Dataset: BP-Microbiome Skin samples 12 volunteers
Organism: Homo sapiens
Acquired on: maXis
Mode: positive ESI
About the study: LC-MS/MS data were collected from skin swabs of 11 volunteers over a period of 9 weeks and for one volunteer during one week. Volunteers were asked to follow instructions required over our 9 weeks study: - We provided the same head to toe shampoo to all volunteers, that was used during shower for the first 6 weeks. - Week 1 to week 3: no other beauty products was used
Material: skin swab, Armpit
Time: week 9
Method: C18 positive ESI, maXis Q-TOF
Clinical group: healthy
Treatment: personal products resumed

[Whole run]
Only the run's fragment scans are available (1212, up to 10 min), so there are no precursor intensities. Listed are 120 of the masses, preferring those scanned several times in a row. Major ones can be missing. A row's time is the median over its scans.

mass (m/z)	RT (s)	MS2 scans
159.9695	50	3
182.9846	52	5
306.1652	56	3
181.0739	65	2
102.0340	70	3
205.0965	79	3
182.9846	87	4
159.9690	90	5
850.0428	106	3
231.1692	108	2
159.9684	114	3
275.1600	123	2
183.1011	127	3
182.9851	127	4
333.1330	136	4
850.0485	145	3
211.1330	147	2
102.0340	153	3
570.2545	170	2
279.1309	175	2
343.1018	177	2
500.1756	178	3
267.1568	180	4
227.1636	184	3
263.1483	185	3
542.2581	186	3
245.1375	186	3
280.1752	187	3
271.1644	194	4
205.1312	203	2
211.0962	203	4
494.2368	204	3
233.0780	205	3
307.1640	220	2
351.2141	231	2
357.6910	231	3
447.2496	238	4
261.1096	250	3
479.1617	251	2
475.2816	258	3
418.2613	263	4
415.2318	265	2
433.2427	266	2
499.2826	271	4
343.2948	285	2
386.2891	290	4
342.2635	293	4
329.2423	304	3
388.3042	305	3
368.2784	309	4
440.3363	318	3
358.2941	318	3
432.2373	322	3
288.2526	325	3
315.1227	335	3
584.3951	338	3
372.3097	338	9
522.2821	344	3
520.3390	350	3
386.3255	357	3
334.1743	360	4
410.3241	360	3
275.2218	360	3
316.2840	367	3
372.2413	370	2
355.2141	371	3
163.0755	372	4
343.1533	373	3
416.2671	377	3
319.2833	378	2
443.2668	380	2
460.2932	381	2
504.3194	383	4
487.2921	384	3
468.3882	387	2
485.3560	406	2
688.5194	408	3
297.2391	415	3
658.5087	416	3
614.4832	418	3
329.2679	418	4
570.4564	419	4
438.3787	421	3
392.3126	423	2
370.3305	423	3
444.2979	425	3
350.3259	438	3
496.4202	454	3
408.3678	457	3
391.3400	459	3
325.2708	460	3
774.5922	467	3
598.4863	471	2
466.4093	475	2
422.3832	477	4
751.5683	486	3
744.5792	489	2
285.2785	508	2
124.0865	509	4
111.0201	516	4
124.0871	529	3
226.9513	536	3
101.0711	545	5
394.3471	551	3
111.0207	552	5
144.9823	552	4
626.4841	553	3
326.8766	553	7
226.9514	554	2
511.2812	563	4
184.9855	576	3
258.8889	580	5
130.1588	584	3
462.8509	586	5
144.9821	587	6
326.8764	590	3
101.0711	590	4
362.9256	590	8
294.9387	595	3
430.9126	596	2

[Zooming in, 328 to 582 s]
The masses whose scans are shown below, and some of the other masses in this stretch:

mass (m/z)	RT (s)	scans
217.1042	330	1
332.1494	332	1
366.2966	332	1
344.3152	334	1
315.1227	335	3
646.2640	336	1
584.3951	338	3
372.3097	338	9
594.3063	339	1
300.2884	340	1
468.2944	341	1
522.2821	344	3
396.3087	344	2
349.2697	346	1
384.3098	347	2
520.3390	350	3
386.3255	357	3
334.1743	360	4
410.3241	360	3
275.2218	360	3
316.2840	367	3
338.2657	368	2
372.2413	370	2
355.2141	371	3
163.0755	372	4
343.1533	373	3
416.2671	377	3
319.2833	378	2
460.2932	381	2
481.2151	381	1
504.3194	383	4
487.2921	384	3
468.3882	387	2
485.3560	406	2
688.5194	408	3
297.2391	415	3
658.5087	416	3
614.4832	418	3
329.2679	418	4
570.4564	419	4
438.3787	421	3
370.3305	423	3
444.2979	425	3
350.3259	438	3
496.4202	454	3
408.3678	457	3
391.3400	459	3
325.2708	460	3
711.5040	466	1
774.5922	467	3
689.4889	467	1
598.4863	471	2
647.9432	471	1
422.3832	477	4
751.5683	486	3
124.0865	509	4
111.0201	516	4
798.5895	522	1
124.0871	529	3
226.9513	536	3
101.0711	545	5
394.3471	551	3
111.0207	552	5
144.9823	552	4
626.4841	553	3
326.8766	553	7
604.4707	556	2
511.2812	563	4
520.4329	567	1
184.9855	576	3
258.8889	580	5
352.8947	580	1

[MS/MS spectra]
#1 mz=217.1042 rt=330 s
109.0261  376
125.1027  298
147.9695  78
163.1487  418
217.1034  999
Tentative composition C6H13N6O3+. This scan alone may not settle the call.

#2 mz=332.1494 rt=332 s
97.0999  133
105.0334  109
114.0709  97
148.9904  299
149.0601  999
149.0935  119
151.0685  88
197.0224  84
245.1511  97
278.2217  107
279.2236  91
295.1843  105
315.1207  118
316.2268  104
Tentative composition C18H22NO5+. Estimated probability 0.81.
Peak assignments:
- m/z 97.0999 C7H13+
- m/z 105.0334 C7H5O+
- m/z 149.0601 C9H9O2+ loss of C9H13NO3
- m/z 245.1511 C16H21O2+ loss of C2HNO3
- m/z 315.1207 C18H19O5+ loss of NH3

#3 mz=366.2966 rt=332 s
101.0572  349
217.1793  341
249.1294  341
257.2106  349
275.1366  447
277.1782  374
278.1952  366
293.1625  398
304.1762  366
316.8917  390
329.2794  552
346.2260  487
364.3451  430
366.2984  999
Tentative composition C20H41NNaO3+. Another ion of the same compound would help confirm this. Some main peaks are unassigned, so the spectrum may be mixed.

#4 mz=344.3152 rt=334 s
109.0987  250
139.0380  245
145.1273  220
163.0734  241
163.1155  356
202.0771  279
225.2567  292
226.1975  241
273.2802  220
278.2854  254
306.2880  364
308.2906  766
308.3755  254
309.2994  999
Ion formula C20H42NO3+; adduct and structure open. Some main peaks are unassigned, so the spectrum may be mixed.

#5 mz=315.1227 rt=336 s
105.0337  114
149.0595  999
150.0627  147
Likely Diethylene glycol dibenzoate, O=C(OCCOCCOC(=O)c1ccccc1)c1ccccc1 (C18H18O5, [M+H]+). Estimated probability 0.84.
Structure candidates for C18H18O5 [M+H]+, most likely first:
- 0.84 Diethylene glycol dibenzoate, O=C(OCCOCCOC(=O)c1ccccc1)c1ccccc1
- 0.16 something else
Peak assignments:
- m/z 105.0337 C7H5O+ benzoyl
- m/z 149.0595 C9H9O2+ (piece *CCOC(=O)c1ccccc1)

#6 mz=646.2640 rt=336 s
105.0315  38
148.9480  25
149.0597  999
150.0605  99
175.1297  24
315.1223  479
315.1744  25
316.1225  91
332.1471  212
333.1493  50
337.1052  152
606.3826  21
Elutes with scan 5, and together they fit one molecule, C18H18O5, as [M+H]+ there and [2M+NH4]+ here. Likely Diethylene glycol dibenzoate, O=C(OCCOCCOC(=O)c1ccccc1)c1ccccc1 (C18H18O5, [2M+NH4]+). Another ion of the same compound would help confirm this. Estimated probability 0.83.
Peak assignments:
- m/z 149.0597 C9H9O2+ (piece *CCOC(=O)c1ccccc1)
- m/z 315.1223 C18H19O5+
- m/z 316.1225 C10H22NO10+
- m/z 332.1471 C18H22NO5+
- m/z 337.1052 C20H17O5+

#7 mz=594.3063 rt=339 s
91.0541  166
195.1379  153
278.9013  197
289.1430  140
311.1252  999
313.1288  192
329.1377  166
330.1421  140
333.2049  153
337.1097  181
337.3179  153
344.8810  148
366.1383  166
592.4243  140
Small ions: 91.0541 C7H7+.

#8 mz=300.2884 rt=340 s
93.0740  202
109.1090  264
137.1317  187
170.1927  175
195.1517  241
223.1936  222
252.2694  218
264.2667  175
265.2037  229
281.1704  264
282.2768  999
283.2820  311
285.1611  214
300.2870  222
Ion formula C18H38NO2+; adduct and structure open. Some main peaks are unassigned, so the spectrum may be mixed.

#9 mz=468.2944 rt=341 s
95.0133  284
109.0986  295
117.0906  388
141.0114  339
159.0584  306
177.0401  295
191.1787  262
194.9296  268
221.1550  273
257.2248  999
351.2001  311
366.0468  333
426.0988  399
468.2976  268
Tentative composition C25H42NO7+. This scan alone may not settle the call. Some main peaks are unassigned, so the spectrum may be mixed.

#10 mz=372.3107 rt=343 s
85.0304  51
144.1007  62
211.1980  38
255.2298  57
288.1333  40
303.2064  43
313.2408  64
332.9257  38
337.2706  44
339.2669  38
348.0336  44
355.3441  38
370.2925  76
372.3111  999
Tentative composition C21H42NO4+.

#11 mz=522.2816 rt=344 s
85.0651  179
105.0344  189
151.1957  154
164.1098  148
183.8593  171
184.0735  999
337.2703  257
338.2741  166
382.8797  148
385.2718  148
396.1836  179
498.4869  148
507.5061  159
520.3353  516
Tentative composition C24H45NO9P+. This scan alone may not settle the call. Some main peaks are unassigned, so the spectrum may be mixed.

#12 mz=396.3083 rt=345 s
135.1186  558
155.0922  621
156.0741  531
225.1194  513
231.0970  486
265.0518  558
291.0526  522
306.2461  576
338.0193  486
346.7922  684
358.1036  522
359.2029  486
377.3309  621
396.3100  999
Tentative composition C23H42NO4+. This scan alone may not settle the call. Some main peaks are unassigned, so the spectrum may be mixed.

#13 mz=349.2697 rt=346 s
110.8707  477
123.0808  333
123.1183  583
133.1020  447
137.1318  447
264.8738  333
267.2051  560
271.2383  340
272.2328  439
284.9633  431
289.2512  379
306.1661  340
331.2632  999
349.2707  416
Tentative composition C20H38NaO3+. Another ion of the same compound would help confirm this.

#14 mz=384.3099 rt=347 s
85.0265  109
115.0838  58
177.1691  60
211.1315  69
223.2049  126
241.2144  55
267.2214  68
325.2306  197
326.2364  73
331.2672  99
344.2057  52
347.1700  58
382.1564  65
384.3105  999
Tentative composition C22H42NO4+. This scan alone may not settle the call.

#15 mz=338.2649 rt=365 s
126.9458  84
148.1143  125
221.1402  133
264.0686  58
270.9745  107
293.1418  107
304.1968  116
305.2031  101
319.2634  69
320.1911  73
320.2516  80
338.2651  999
Tentative composition C18H37NNaO3+. Another ion of the same compound would help confirm this.

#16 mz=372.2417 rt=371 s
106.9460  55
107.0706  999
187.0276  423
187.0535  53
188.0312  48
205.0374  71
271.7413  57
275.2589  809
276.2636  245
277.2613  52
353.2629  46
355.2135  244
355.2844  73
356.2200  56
Tentatively 2-(2-dodecoxyethoxy)ethyl hydrogen sulfate, CCCCCCCCCCCCOCCOCCOS(=O)(=O)O or a related isomer (C16H34O6S, [M+NH4]+). Estimated probability 0.60. Class: Organic sulfuric acids and derivatives.
Peak assignments:
- m/z 107.0706 C4H11O3+
- m/z 187.0276 C4H11O6S+ loss of C12H27N
- m/z 275.2589 C16H35O3+ loss of H3NO3S
- m/z 355.2135 C16H35O6S+ loss of NH3

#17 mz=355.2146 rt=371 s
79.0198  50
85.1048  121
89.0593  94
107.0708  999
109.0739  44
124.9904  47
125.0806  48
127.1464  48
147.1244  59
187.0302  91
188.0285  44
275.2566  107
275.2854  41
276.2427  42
Elutes with scan 16, and together they fit one molecule, C16H34O6S, as [M+NH4]+ there and [M+H]+ here. The ion is then C16H35O6S+.
Peak assignments:
- m/z 79.0198 C2H7OS+
- m/z 89.0593 C4H9O2+
- m/z 107.0708 C4H11O3+
- m/z 124.9904 C2H5O4S+
- m/z 275.2566 C16H35O3+ loss of SO3

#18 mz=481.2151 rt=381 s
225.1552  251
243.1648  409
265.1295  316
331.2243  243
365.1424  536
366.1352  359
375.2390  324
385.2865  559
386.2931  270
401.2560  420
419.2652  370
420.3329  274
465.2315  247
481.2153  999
Mass differences fit SO3 to 401.2560.

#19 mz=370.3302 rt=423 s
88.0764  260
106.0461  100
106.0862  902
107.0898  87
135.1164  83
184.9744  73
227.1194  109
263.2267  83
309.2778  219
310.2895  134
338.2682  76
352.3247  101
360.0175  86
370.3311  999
Ion formula C22H44NO3+; adduct and structure open. Estimated probability 0.91.
Peak assignments:
- m/z 88.0764 C4H10NO+
- m/z 106.0862 C4H12NO2+
- m/z 135.1164 C10H15+
- m/z 309.2778 C20H37O2+ loss of C2H7NO
- m/z 370.3311 precursor

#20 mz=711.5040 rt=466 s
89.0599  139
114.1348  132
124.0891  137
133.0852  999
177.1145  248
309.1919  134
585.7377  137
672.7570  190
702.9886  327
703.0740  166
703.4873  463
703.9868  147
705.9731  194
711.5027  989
Small ions: 89.0599 C4H9O2+.

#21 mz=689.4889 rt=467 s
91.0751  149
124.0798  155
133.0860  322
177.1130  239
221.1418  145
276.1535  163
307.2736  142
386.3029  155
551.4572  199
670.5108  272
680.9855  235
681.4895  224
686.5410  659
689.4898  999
Small ions: 91.0751 C4H11O2+.

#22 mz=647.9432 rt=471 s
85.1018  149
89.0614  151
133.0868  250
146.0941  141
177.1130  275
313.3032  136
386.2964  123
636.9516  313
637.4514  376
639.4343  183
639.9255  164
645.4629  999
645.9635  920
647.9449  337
Small ions: 85.1018 C6H13+.

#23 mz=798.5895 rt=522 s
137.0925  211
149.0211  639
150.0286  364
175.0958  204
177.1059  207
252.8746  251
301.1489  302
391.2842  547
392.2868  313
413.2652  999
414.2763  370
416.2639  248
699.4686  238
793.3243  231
Tentative composition C48H80NO8+. Another ion of the same compound would help confirm this.

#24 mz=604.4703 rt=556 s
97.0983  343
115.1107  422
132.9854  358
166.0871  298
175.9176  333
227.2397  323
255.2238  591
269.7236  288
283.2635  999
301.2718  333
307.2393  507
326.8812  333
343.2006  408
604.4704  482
Ranked ion formulas (unconfirmed): C33H67NO6P+, score 0.17.

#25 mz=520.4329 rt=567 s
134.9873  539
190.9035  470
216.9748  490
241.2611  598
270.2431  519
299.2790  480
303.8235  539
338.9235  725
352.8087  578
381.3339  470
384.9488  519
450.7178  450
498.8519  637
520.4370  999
Tentative composition C30H59NNaO4+. Another ion of the same compound would help confirm this. Some main peaks are unassigned, so the spectrum may be mixed.

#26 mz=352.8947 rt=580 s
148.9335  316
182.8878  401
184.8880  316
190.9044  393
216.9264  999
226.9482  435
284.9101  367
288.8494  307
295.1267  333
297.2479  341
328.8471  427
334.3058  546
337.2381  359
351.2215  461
Reads as inorganic or metal-containing ion. This scan alone may not settle the call. Estimated probability 0.59.

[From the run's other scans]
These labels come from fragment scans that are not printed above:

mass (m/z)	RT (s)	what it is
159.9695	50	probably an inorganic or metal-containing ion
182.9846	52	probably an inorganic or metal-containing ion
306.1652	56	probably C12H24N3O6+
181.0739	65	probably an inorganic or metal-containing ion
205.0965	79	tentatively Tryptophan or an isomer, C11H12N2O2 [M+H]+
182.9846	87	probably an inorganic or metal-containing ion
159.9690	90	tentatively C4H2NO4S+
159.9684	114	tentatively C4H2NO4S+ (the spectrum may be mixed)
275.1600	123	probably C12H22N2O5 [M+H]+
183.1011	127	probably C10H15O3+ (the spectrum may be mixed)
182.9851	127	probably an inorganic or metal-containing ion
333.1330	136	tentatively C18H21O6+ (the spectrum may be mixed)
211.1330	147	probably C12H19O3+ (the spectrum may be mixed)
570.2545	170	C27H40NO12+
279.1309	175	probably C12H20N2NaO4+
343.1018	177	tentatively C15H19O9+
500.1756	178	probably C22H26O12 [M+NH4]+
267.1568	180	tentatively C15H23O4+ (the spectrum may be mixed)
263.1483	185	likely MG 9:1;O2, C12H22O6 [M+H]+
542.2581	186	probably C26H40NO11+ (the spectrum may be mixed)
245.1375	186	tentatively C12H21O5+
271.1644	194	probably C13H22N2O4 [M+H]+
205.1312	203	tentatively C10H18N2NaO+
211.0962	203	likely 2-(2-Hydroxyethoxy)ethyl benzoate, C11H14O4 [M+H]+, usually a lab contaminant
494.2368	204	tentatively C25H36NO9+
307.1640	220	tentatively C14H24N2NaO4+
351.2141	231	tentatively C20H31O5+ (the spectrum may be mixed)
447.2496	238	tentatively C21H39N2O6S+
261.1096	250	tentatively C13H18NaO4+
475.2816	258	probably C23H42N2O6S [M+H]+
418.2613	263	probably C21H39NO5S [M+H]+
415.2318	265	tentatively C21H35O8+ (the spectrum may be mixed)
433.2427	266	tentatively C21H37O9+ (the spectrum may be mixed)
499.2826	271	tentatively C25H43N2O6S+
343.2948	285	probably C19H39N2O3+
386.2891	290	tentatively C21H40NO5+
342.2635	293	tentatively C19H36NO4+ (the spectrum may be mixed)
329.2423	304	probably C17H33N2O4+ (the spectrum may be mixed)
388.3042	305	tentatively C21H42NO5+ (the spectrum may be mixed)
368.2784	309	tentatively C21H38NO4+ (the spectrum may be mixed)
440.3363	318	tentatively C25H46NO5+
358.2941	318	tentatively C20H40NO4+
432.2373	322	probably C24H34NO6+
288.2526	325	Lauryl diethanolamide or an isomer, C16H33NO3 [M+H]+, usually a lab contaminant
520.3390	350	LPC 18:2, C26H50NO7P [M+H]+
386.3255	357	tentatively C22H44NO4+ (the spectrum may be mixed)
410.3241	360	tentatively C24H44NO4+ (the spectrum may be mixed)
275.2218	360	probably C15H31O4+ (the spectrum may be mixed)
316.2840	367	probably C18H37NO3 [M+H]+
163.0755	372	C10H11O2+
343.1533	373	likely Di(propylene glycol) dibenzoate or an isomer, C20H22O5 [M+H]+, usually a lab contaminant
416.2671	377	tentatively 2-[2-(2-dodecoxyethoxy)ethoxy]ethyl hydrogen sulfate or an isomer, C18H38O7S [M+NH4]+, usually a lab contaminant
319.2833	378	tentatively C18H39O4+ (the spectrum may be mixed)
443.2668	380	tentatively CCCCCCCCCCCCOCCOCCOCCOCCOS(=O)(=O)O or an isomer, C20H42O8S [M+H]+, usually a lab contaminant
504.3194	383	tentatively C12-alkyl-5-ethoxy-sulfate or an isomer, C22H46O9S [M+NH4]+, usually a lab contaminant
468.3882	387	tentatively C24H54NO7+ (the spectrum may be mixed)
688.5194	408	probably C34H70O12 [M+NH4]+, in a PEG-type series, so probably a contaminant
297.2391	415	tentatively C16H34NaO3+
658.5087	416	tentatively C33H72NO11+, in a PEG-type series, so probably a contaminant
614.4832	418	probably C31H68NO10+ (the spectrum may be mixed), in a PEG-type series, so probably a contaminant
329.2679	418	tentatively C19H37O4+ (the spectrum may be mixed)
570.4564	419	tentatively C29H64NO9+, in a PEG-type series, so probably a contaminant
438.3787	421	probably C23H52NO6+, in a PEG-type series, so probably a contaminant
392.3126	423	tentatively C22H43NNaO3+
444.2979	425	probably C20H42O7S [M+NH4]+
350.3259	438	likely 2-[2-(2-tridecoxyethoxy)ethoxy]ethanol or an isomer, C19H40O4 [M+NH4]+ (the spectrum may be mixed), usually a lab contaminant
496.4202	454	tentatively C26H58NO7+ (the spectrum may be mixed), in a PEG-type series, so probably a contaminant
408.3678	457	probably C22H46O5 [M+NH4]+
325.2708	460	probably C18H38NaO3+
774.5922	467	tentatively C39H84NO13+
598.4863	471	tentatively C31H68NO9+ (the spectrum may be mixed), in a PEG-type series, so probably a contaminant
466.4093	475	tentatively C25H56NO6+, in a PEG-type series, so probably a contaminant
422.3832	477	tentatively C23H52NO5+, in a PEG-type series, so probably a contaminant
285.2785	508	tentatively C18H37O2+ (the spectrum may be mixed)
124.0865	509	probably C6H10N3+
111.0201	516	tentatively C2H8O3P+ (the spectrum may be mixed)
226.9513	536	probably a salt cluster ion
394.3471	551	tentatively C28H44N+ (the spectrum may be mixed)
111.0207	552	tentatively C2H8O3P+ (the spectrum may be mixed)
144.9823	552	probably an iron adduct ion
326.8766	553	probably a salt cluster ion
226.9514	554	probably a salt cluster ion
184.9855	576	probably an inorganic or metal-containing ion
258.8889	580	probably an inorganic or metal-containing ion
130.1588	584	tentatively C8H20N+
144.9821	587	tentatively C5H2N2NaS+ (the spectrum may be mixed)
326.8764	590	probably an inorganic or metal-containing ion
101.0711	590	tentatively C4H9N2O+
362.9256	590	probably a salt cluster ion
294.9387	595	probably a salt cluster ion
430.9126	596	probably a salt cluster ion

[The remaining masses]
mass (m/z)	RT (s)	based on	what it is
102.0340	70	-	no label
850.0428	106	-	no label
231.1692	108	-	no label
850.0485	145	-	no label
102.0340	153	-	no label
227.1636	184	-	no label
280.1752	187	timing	probably [M+NH4]+ of the molecule that gives 263.1483 (likely MG 9:1;O2)
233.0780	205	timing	probably [M+Na]+ of the molecule that gives 211.0962 (likely 2-(2-Hydroxyethoxy)ethyl benzoate), usually a lab contaminant
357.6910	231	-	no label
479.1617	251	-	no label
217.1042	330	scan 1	tentatively C6H13N6O3+
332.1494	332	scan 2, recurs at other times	tentatively C18H22NO5+ (perhaps background, or a peak's tail)
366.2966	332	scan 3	tentatively C20H41NNaO3+ (the spectrum may be mixed)
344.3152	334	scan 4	probably C20H42NO3+ (the spectrum may be mixed)
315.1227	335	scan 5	likely Diethylene glycol dibenzoate, C18H18O5 [M+H]+, usually a lab contaminant
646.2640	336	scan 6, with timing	probably [2M+NH4]+ of the molecule that gives 315.1227 (likely Diethylene glycol dibenzoate), usually a lab contaminant
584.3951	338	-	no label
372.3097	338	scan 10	tentatively C21H42NO4+
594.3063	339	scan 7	no label
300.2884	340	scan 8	probably C18H38NO2+ (the spectrum may be mixed)
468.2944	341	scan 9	tentatively C25H42NO7+ (the spectrum may be mixed)
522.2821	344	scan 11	tentatively C24H45NO9P+ (the spectrum may be mixed)
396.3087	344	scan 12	tentatively C23H42NO4+ (the spectrum may be mixed)
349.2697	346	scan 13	tentatively C20H38NaO3+
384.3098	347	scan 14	tentatively C22H42NO4+
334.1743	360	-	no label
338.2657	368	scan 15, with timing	probably [M+Na]+ of the molecule that gives 316.2840 (C18H37NO3)
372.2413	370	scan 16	tentatively 2-(2-dodecoxyethoxy)ethyl hydrogen sulfate or an isomer, C16H34O6S [M+NH4]+, usually a lab contaminant
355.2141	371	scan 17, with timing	probably [M+H]+ of the molecule that gives 372.2413 (tentatively 2-(2-dodecoxyethoxy)ethyl hydrogen sulfate or an isomer), usually a lab contaminant
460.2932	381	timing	probably [M+NH4]+ of the molecule that gives 443.2668 (tentatively CCCCCCCCCCCCOCCOCCOCCOCCOS(=O)(=O)O or an isomer), usually a lab contaminant
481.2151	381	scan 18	no label
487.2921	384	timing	probably [M+H]+ of the molecule that gives 504.3194 (tentatively C12-alkyl-5-ethoxy-sulfate or an isomer), usually a lab contaminant
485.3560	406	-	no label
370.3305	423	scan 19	C22H44NO3+
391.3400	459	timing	probably [M+H]+ of the molecule that gives 408.3678 (C22H46O5)
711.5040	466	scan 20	no label
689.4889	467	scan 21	no label
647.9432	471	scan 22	no label
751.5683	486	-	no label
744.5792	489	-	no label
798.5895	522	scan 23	tentatively C48H80NO8+
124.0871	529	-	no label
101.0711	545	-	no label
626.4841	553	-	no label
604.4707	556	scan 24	no label
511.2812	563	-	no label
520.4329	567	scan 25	tentatively C30H59NNaO4+ (the spectrum may be mixed)
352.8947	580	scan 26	probably an inorganic or metal-containing ion
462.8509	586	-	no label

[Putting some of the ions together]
- At 185 s, 2 masses probably come from one molecule, likely MG 9:1;O2 (C12H22O6): 263.1483 [M+H]+ and 280.1752 [M+NH4]+.
- At 203 s, 2 masses probably come from one molecule, likely 2-(2-Hydroxyethoxy)ethyl benzoate (C11H14O4), usually a lab contaminant: 211.0962 [M+H]+ and 233.0780 [M+Na]+.
- At 335 s, 2 masses probably come from one molecule, likely Diethylene glycol dibenzoate (C18H18O5), usually a lab contaminant: 315.1227 [M+H]+ and 646.2640 [2M+NH4]+.
- At 367 s, 2 masses probably come from one molecule, C18H37NO3: 316.2840 [M+H]+ and 338.2657 [M+Na]+.
- At 370 s, 2 masses probably come from one molecule, tentatively 2-(2-dodecoxyethoxy)ethyl hydrogen sulfate or an isomer (C16H34O6S), usually a lab contaminant: 372.2413 [M+NH4]+ and 355.2141 [M+H]+.
- At 380 s, 2 masses probably come from one molecule, tentatively CCCCCCCCCCCCOCCOCCOCCOCCOS(=O)(=O)O or an isomer (C20H42O8S), usually a lab contaminant: 443.2668 [M+H]+ and 460.2932 [M+NH4]+.
- At 383 s, 2 masses probably come from one molecule, tentatively C12-alkyl-5-ethoxy-sulfate or an isomer (C22H46O9S), usually a lab contaminant: 504.3194 [M+NH4]+ and 487.2921 [M+H]+.
- At 457 s, 2 masses probably come from one molecule, C22H46O5: 408.3678 [M+NH4]+ and 391.3400 [M+H]+.